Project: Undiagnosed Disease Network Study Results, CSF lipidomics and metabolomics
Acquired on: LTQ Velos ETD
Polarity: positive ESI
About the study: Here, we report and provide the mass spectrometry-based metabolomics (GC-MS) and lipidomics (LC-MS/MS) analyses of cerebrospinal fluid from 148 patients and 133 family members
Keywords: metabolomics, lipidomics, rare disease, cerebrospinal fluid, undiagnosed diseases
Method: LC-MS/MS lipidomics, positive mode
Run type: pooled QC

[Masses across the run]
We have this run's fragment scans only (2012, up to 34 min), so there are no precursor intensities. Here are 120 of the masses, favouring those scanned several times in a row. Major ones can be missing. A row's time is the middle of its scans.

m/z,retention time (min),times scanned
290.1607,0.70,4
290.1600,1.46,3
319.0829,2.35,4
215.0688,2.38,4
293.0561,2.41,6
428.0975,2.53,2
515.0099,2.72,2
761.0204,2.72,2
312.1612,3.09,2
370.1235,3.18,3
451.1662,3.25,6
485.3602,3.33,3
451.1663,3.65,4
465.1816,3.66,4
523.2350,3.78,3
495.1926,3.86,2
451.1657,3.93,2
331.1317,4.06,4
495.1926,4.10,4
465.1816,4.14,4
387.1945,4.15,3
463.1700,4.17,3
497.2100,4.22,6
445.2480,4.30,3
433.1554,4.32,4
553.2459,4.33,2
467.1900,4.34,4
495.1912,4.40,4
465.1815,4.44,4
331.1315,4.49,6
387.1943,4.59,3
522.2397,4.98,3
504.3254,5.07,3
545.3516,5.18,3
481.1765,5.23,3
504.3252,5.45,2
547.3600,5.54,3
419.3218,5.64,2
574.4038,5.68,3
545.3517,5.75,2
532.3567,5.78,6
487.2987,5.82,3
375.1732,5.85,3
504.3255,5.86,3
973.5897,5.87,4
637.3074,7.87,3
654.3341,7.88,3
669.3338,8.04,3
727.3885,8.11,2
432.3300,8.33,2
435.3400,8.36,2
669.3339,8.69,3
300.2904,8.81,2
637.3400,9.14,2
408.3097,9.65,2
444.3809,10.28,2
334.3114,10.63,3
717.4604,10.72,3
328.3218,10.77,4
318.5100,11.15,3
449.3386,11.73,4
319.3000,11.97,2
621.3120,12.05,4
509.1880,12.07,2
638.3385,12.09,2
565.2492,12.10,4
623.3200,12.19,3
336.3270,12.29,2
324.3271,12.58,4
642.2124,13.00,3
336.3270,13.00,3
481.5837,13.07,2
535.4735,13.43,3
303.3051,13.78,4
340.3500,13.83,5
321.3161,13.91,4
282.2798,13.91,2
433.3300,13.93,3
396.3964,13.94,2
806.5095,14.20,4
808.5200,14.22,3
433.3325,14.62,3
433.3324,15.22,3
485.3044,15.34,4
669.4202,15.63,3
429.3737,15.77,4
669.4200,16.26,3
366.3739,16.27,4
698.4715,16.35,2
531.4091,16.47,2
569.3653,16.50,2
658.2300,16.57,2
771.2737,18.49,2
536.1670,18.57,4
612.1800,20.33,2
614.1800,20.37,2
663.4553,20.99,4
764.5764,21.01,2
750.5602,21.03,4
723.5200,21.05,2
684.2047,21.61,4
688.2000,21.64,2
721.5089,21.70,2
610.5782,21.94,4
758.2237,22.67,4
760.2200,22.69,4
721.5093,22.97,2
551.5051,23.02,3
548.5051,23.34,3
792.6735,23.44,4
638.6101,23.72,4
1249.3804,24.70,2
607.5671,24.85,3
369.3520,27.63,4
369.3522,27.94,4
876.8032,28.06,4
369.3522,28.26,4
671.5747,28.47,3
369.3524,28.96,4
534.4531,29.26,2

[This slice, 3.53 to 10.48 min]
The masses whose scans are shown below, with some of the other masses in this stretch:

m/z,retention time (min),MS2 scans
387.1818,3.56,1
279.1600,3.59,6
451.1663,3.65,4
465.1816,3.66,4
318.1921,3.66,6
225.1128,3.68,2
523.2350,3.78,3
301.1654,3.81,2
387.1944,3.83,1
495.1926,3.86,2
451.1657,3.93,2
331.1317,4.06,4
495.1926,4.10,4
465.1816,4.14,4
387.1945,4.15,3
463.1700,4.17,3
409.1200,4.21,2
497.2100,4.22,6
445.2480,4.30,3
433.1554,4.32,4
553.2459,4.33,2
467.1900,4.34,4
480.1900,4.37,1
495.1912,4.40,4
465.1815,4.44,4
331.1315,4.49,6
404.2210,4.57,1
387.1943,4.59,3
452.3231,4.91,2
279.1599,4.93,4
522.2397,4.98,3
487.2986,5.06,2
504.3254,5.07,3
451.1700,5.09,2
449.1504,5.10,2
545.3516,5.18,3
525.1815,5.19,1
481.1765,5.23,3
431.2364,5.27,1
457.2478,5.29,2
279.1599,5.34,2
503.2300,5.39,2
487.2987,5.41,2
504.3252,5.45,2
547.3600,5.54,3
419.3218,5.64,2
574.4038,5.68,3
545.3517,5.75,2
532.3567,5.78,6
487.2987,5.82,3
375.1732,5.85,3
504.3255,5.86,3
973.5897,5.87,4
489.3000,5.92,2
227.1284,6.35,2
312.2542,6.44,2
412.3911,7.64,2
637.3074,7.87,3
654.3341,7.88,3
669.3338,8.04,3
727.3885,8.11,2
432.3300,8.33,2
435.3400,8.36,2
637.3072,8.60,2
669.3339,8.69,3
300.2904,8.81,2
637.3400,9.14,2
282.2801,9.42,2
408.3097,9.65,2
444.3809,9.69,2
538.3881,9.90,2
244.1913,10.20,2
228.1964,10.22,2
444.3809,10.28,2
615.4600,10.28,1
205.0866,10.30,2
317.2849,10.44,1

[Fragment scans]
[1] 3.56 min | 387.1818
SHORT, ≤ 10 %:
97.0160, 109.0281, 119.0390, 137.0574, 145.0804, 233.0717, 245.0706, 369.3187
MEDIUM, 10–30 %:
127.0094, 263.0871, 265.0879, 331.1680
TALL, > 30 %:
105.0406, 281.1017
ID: Best ion formula, uncertain: C22H27O6+. A better scan would help confirm this. Some main peaks are unassigned, so the spectrum may be mixed.

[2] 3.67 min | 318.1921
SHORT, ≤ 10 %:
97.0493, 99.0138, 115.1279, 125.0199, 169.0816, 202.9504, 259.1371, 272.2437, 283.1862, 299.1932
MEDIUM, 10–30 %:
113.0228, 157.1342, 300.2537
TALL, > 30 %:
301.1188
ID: Ion formula C15H28NO6+; adduct and structure open. A better scan would help confirm this. Some main peaks are unassigned, so the spectrum may be mixed.

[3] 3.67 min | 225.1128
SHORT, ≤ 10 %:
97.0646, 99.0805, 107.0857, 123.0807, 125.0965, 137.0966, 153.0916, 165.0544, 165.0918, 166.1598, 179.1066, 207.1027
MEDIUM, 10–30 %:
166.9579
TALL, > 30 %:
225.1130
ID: Best ion formula, uncertain: C12H17O4+. The call may need more than this one scan. Confidence 0.81.
Fragment ions:
  225.1130 C12H17O4+ (precursor)
  207.1027 C12H15O3+ (H2O lost)
  179.1066 C11H15O2+ (CH2O2 lost)
  165.0918 C10H13O2+ (C2H4O2 lost)
  165.0544 C9H9O3+ (C3H8O lost)
  153.0916 C9H13O2+ (C3H4O2 lost)
  137.0966 C9H13O+ (C3H4O3 lost)
  125.0965 C8H13O+
  123.0807 C8H11O+
  107.0857 C8H11+
  99.0805 C6H11O+
  97.0646 C6H9O+

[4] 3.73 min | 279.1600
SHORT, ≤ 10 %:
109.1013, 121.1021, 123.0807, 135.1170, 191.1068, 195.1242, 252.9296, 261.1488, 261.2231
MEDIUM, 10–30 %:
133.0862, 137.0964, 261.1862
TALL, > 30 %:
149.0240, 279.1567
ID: Ion C16H23O4+, likely [M+H]+ of C16H22O4; structure open. Confidence 1.00. Class: Benzene and substituted derivatives.
Fragment ions:
  261.1488 C16H21O3+ (H2O lost)
  191.1068 C12H15O2+ (C4H8O2 lost)
  149.0240 C8H5O3+
  137.0964 C9H13O+
  135.1170 C10H15+
  123.0807 C8H11O+
  121.1021 C9H13+
  109.1013 C8H13+
Chance of each structure for C16H22O4 [M+H]+:
  Dibutyl phthalate, CCCCOC(=O)c1ccccc1C(=O)OCCCC: 27%
  Diisobutyl phthalate, CC(C)COC(=O)c1ccccc1C(=O)OCC(C)C: 8%
  MEHP, CCCCC(CC)COC(=O)c1ccccc1C(=O)O: 8%
  Octyl hydrogen phthalate, CCCCCCCCOC(=O)c1ccccc1C(=O)O: 5%
  other: 52%

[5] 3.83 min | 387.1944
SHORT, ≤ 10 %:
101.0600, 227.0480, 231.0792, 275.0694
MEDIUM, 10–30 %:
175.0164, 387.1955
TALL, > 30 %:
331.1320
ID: Neutral losses: C4H8 to 331.1320. Tentative formulas, best first: C19H32O6P+ 0.41.

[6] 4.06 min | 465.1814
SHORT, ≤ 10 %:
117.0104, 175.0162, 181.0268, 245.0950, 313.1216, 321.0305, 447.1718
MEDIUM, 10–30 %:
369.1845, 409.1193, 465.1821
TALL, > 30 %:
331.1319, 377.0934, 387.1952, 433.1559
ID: Neutral losses: CH4O to 433.1559, C4H8 to 409.1193. Tentative formulas, best first: C20H35O8P2+ 0.66. The first would be C20H34O8P2 as [M+H]+. Assuming C20H35O8P2+: fragment formulas: 447.1718 C20H33O7P2+, 433.1559 C19H31O7P2+, 409.1193 C16H27O8P2+, 377.0934 C15H23O7P2+, 369.1845 C19H30O5P+, 321.0305 C11H15O7P2+, 313.1216 C15H22O5P+, 181.0268 C5H10O5P+.

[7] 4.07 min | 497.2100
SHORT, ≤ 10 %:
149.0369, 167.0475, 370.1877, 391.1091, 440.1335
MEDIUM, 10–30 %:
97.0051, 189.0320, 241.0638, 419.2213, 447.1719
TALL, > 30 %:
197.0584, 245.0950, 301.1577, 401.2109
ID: Best ion formula, uncertain: C21H39O9P2+. Confidence 0.51.
Fragment ions:
  447.1719 C20H33O7P2+
  401.2109 C20H34O6P+ (CH5O3P lost)
  301.1577 C15H26O4P+
  245.0950 C11H18O4P+
  241.0638 C11H14O4P+
  197.0584 C6H14O5P+
  189.0320 C7H10O4P+
  167.0475 C5H12O4P+
  149.0369 C5H10O3P+
  97.0051 CH6O3P+

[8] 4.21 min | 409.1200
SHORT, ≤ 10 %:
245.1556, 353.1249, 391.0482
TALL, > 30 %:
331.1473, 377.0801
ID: Likely metal adduct ion. A better scan would help confirm this. Confidence 0.79.

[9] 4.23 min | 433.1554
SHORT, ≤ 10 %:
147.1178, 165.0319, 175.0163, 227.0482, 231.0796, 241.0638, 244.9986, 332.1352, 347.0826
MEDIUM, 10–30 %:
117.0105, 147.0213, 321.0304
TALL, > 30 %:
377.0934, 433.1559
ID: Best ion formula, uncertain: C19H31O7P2+. Confidence 0.54.
Fragment ions:
  433.1559 C19H31O7P2+ (precursor)
  377.0934 C15H23O7P2+ (C4H8 lost)
  347.0826 C14H21O6P2+ (C5H10O lost)
  321.0304 C11H15O7P2+
  244.9986 C5H11O7P2+
  175.0163 C6H8O4P+
  165.0319 C5H10O4P+
  147.0213 C5H8O3P+
Chance of each structure for C19H30O7P2 [M+H]+:
  CC(C)(C)c1ccc(OP2(=O)OCC3(COP(=O)(O)C3)CO2)c(C(C)(C)C)c1 (in silico): 16%
  other: 84%

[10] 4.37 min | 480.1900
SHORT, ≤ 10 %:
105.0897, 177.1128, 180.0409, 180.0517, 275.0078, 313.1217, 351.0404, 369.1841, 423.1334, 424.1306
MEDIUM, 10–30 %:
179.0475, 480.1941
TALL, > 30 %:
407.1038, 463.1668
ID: No annotation.

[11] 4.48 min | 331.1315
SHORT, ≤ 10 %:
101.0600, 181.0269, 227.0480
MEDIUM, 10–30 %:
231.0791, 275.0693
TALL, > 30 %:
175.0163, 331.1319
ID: Best ion formula, uncertain: C15H24O6P+. Confidence 0.50.
Fragment ions:
  331.1319 C15H24O6P+ (precursor)
  275.0693 C11H16O6P+ (C4H8 lost)
  231.0791 C10H16O4P+
  227.0480 C10H12O4P+
  175.0163 C6H8O4P+
  101.0600 C5H9O2+
Chance of each structure for C15H23O6P [M+H]+:
  CCCCOP(=O)(OCC1(CO)COC1)Oc1ccccc1 (in silico): 15%
  other: 85%

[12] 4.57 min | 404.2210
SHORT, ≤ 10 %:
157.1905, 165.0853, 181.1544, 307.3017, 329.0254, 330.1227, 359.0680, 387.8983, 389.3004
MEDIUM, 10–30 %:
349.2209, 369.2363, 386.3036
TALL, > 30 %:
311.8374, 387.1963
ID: Best ion formula, uncertain: C22H26N7O+. A better scan would help confirm this.

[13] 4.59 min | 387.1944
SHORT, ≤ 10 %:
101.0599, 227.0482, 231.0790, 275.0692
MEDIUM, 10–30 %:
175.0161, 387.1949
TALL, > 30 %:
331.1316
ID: Neutral losses: C4H8 to 331.1316. Tentative formulas, best first: C19H32O6P+ 0.44.

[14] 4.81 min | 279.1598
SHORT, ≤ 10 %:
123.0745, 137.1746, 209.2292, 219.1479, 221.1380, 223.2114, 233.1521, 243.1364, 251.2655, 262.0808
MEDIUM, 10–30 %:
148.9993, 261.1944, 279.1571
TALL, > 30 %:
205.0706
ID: Ion formula C16H23O4+; adduct and structure open. A better scan would help confirm this. Some main peaks are unassigned, so the spectrum may be mixed.

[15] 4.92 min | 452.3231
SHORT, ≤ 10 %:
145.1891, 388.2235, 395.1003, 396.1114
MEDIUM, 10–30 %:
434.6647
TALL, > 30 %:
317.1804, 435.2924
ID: Ion formula C22H46NO8+; adduct and structure open. A better scan would help confirm this.

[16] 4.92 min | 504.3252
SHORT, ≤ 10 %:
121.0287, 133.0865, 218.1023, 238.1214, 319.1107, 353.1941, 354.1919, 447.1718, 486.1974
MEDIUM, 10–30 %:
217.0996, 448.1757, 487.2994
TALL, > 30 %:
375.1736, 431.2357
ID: Best ion formula, uncertain: C29H47NO4P+. Confidence 0.59.
Fragment ions:
  487.2994 C29H44O4P+ (NH3 lost)
  431.2357 C25H36O4P+ (C4H11N lost)
  375.1736 C21H28O4P+
  319.1107 C17H20O4P+
  217.0996 C10H18O3P+
Chance of each structure for C29H43O4P [M+NH4]+:
  CC(C)(C)c1cc2c(c(C(C)(C)C)c1)OP(=O)(O)Oc1c(cc(C(C)(C)C)cc1C(C)(C)C)C2: 47%
  other: 53%

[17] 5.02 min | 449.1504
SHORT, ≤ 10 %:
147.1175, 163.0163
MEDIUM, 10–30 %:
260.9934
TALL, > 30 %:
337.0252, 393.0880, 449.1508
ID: Neutral losses: C4H8 to 393.0880. Tentative formulas, best first: C19H31O8P2+ 0.33.

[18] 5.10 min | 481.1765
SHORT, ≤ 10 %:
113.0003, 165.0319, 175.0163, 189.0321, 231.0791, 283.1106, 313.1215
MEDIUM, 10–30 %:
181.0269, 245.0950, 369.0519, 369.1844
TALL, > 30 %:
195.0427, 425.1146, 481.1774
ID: Neutral losses: C4H8 to 425.1146. Tentative formulas, best first: C20H35O9P2+ 0.42; C25H31NaO6P+ 0.17.

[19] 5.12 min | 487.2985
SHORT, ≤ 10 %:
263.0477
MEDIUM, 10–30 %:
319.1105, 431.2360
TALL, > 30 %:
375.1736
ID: Tentatively CC(C)(C)c1cc2c(c(C(C)(C)C)c1)OP(=O)(O)Oc1c(cc(C(C)(C)C)cc1C(C)(C)C)C2 (C29H43O4P, [M+H]+). Confidence 0.54. Class: Organic phosphoric acids and derivatives.
Fragment ions:
  431.2360 C25H36O4P+ (C4H8 lost)
  375.1736 C21H28O4P+
  319.1105 C17H20O4P+
Chance of each structure for C29H43O4P [M+H]+:
  CC(C)(C)c1cc2c(c(C(C)(C)C)c1)OP(=O)(O)Oc1c(cc(C(C)(C)C)cc1C(C)(C)C)C2: 54%
  CC(C)(C)c1ccc2c(C(C)(C)C)c1Cc1c(C(C)(C)C)ccc(c1C(C)(C)C)OP(=O)(O)O2: 4%
  COP1(=O)Oc2c(cc(C(C)(C)C)cc2C(C)(C)C)-c2cc(C(C)(C)C)cc(C(C)(C)C)c2O1: 4%
  CC(C)(C)c1cc2c(c(C(C)(C)C)c1)Cc1c(cc(C(C)(C)C)cc1C(C)(C)C)OP(=O)(O)O2: 4%
  other: 34%

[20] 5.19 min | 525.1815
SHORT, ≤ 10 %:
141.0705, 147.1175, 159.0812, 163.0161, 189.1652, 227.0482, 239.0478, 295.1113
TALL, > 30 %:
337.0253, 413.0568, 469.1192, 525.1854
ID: Best ion formula, uncertain: C25H35O8P2+. Confidence 0.67.
Fragment ions:
  525.1854 C25H35O8P2+ (precursor)
  469.1192 C21H27O8P2+ (C4H8 lost)
  413.0568 C17H19O8P2+
  337.0253 C11H15O8P2+
  239.0478 C11H12O4P+
  147.1175 C11H15+
Chance of each structure for C25H34O8P2 [M+H]+:
  CC(C)(C)c1ccc(OP2(=O)OCC3(COP(=O)(Oc4ccccc4)OC3)CO2)c(C(C)(C)C)c1 (in silico): 13%
  other: 87%

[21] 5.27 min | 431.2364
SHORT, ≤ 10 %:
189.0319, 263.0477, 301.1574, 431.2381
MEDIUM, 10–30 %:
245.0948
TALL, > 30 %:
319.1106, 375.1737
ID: Neutral losses: C4H8 to 375.1737. Tentative formulas, best first: C25H36O4P+ 0.11.

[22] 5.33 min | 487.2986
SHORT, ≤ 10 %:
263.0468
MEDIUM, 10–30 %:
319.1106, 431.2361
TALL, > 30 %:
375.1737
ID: Tentatively CC(C)(C)c1cc2c(c(C(C)(C)C)c1)OP(=O)(O)Oc1c(cc(C(C)(C)C)cc1C(C)(C)C)C2 (C29H43O4P, [M+H]+). Confidence 0.54. Class: Organic phosphoric acids and derivatives.
Fragment ions:
  431.2361 C25H36O4P+ (C4H8 lost)
  375.1737 C21H28O4P+
  319.1106 C17H20O4P+
Chance of each structure for C29H43O4P [M+H]+:
  CC(C)(C)c1cc2c(c(C(C)(C)C)c1)OP(=O)(O)Oc1c(cc(C(C)(C)C)cc1C(C)(C)C)C2: 54%
  CC(C)(C)c1ccc2c(C(C)(C)C)c1Cc1c(C(C)(C)C)ccc(c1C(C)(C)C)OP(=O)(O)O2: 4%
  COP1(=O)Oc2c(cc(C(C)(C)C)cc2C(C)(C)C)-c2cc(C(C)(C)C)cc(C(C)(C)C)c2O1: 4%
  CC(C)(C)c1cc2c(c(C(C)(C)C)c1)Cc1c(cc(C(C)(C)C)cc1C(C)(C)C)OP(=O)(O)O2: 4%
  other: 34%

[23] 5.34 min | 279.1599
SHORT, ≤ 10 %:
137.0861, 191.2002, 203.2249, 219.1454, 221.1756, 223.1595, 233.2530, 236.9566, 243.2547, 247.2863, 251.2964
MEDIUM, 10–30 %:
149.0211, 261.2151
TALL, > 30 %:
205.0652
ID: Best ion formula, uncertain: C16H23O4+. A better scan would help confirm this. Some main peaks are unassigned, so the spectrum may be mixed.

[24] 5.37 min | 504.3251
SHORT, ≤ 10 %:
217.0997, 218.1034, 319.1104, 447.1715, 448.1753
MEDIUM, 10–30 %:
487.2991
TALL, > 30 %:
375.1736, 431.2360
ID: Elutes with scan 22, and the two masses fit one molecule, C29H43O4P, as [M+H]+ there and [M+NH4]+ here. The ion is then C29H47NO4P+.
Fragment ions:
  487.2991 C29H44O4P+ (NH3 lost)
  431.2360 C25H36O4P+ (C4H11N lost)
  375.1736 C21H28O4P+
  319.1104 C17H20O4P+
  217.0997 C10H18O3P+
Chance of each structure for C29H43O4P [M+NH4]+:
  CC(C)(C)c1cc2c(c(C(C)(C)C)c1)OP(=O)(O)Oc1c(cc(C(C)(C)C)cc1C(C)(C)C)C2: 47%
  other: 53%

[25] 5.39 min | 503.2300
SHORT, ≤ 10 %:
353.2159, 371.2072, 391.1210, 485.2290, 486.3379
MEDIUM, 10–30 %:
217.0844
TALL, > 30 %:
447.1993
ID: Best ion formula, uncertain: C28H31N4O5+. A better scan would help confirm this.

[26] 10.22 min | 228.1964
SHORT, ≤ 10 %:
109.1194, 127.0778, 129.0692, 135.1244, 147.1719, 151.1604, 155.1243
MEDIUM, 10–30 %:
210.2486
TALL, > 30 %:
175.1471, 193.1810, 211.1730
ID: Ion formula C13H26NO2+; adduct and structure open. A better scan would help confirm this.

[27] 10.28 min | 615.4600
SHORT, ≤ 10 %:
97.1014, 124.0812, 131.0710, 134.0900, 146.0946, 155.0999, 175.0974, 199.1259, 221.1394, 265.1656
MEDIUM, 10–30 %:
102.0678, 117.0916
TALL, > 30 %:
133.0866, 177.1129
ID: Fragments with one fitting formula: 133.0866 C6H13O3+, 131.0710 C6H11O3+, 117.0916 C6H13O2+. Commonly read as 133.0866 (polyethylene glycol unit), though other structures fit. Tentative formulas, best first: C33H63N2O8+ 0.24.

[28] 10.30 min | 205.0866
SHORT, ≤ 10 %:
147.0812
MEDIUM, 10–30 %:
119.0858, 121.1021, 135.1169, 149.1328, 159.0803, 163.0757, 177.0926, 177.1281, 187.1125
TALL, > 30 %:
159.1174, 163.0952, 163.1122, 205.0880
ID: Best ion formula, uncertain: C12H13O3+. A better scan would help confirm this.

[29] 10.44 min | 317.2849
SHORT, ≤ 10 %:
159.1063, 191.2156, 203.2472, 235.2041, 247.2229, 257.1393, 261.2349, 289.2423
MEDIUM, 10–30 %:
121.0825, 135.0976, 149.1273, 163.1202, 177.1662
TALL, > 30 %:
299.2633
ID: Best ion formula, uncertain: C22H37O+. A better scan would help confirm this. Some main peaks are unassigned, so the spectrum may be mixed.

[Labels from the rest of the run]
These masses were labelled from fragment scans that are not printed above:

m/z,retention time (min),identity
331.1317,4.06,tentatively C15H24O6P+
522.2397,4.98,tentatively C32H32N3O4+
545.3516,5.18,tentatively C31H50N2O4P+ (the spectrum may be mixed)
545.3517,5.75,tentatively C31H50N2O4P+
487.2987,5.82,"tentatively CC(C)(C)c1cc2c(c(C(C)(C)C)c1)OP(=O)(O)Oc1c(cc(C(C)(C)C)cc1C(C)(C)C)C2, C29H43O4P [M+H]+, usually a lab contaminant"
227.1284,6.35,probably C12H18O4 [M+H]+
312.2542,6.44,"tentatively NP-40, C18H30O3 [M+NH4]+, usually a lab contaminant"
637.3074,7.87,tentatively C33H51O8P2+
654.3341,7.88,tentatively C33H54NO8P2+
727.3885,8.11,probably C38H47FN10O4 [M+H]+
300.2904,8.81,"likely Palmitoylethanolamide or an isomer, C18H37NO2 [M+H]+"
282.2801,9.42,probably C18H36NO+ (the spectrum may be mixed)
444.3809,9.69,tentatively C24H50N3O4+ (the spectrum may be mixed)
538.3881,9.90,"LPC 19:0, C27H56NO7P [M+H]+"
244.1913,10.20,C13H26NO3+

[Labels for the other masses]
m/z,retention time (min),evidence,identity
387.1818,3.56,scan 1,tentatively C22H27O6+ (the spectrum may be mixed)
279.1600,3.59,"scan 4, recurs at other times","probably C16H22O4 [M+H]+ (perhaps background, or a peak's tail)"
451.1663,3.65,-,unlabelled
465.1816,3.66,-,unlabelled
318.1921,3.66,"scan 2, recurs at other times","probably C15H28NO6+ (the spectrum may be mixed) (perhaps background, or a peak's tail)"
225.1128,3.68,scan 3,tentatively C12H17O4+
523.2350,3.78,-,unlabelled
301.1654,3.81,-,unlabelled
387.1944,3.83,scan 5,unlabelled
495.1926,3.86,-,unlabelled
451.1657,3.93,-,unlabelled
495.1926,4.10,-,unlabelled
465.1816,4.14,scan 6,unlabelled
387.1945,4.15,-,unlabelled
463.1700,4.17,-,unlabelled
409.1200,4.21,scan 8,probably a metal adduct ion
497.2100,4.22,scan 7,tentatively C21H39O9P2+
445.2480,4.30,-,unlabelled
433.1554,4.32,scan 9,tentatively C19H31O7P2+
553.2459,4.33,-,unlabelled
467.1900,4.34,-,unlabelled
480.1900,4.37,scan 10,unlabelled
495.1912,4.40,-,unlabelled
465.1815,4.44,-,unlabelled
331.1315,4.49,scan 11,tentatively C15H24O6P+
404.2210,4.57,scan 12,tentatively C22H26N7O+
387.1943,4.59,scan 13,unlabelled
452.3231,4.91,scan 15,probably C22H46NO8+
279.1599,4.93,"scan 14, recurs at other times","probably C16H23O4+ (the spectrum may be mixed) (perhaps background, or a peak's tail)"
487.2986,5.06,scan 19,"tentatively CC(C)(C)c1cc2c(c(C(C)(C)C)c1)OP(=O)(O)Oc1c(cc(C(C)(C)C)cc1C(C)(C)C)C2, C29H43O4P [M+H]+, usually a lab contaminant"
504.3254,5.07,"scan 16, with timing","probably [M+NH4]+ of the molecule that gives 487.2986 (C29H43O4P), usually a lab contaminant"
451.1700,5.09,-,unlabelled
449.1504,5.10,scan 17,unlabelled
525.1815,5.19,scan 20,tentatively C25H35O8P2+
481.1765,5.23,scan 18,unlabelled
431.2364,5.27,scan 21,unlabelled
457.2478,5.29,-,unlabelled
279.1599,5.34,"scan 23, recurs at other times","tentatively C16H23O4+ (the spectrum may be mixed) (perhaps background, or a peak's tail)"
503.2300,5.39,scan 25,tentatively C28H31N4O5+
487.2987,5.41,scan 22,"tentatively CC(C)(C)c1cc2c(c(C(C)(C)C)c1)OP(=O)(O)Oc1c(cc(C(C)(C)C)cc1C(C)(C)C)C2, C29H43O4P [M+H]+, usually a lab contaminant"
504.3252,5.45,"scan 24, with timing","probably [M+NH4]+ of the molecule that gives 487.2987 (C29H43O4P), usually a lab contaminant"
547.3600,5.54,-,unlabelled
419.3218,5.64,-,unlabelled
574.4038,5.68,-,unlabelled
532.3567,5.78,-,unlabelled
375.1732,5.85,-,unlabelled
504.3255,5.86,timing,"probably [M+NH4]+ of the molecule that gives 487.2987 (C29H43O4P), usually a lab contaminant"
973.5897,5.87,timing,"probably [2M+H]+ of the molecule that gives 487.2987 (C29H43O4P), usually a lab contaminant"
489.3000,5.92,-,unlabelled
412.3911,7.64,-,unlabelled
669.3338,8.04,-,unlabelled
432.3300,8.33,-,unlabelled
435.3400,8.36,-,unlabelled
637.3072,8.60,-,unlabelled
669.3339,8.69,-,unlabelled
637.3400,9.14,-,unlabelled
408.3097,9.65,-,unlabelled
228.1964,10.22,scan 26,probably C13H26NO2+
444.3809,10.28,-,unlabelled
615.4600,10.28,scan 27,unlabelled
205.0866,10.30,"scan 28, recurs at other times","tentatively C12H13O3+ (perhaps background, or a peak's tail)"
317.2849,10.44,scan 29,tentatively C22H37O+ (the spectrum may be mixed)

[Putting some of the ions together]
- At 5.06 min, 2 masses probably come from one molecule, tentatively CC(C)(C)c1cc2c(c(C(C)(C)C)c1)OP(=O)(O)Oc1c(cc(C(C)(C)C)cc1C(C)(C)C)C2 (C29H43O4P), usually a lab contaminant: 487.2986 [M+H]+ and 504.3254 [M+NH4]+.
- At 5.41 min, 2 masses probably come from one molecule, tentatively CC(C)(C)c1cc2c(c(C(C)(C)C)c1)OP(=O)(O)Oc1c(cc(C(C)(C)C)cc1C(C)(C)C)C2 (C29H43O4P), usually a lab contaminant: 487.2987 [M+H]+ and 504.3252 [M+NH4]+.
- At 5.82 min, 3 masses probably come from one molecule, tentatively CC(C)(C)c1cc2c(c(C(C)(C)C)c1)OP(=O)(O)Oc1c(cc(C(C)(C)C)cc1C(C)(C)C)C2 (C29H43O4P), usually a lab contaminant: 487.2987 [M+H]+, 504.3255 [M+NH4]+ and 973.5897 [2M+H]+.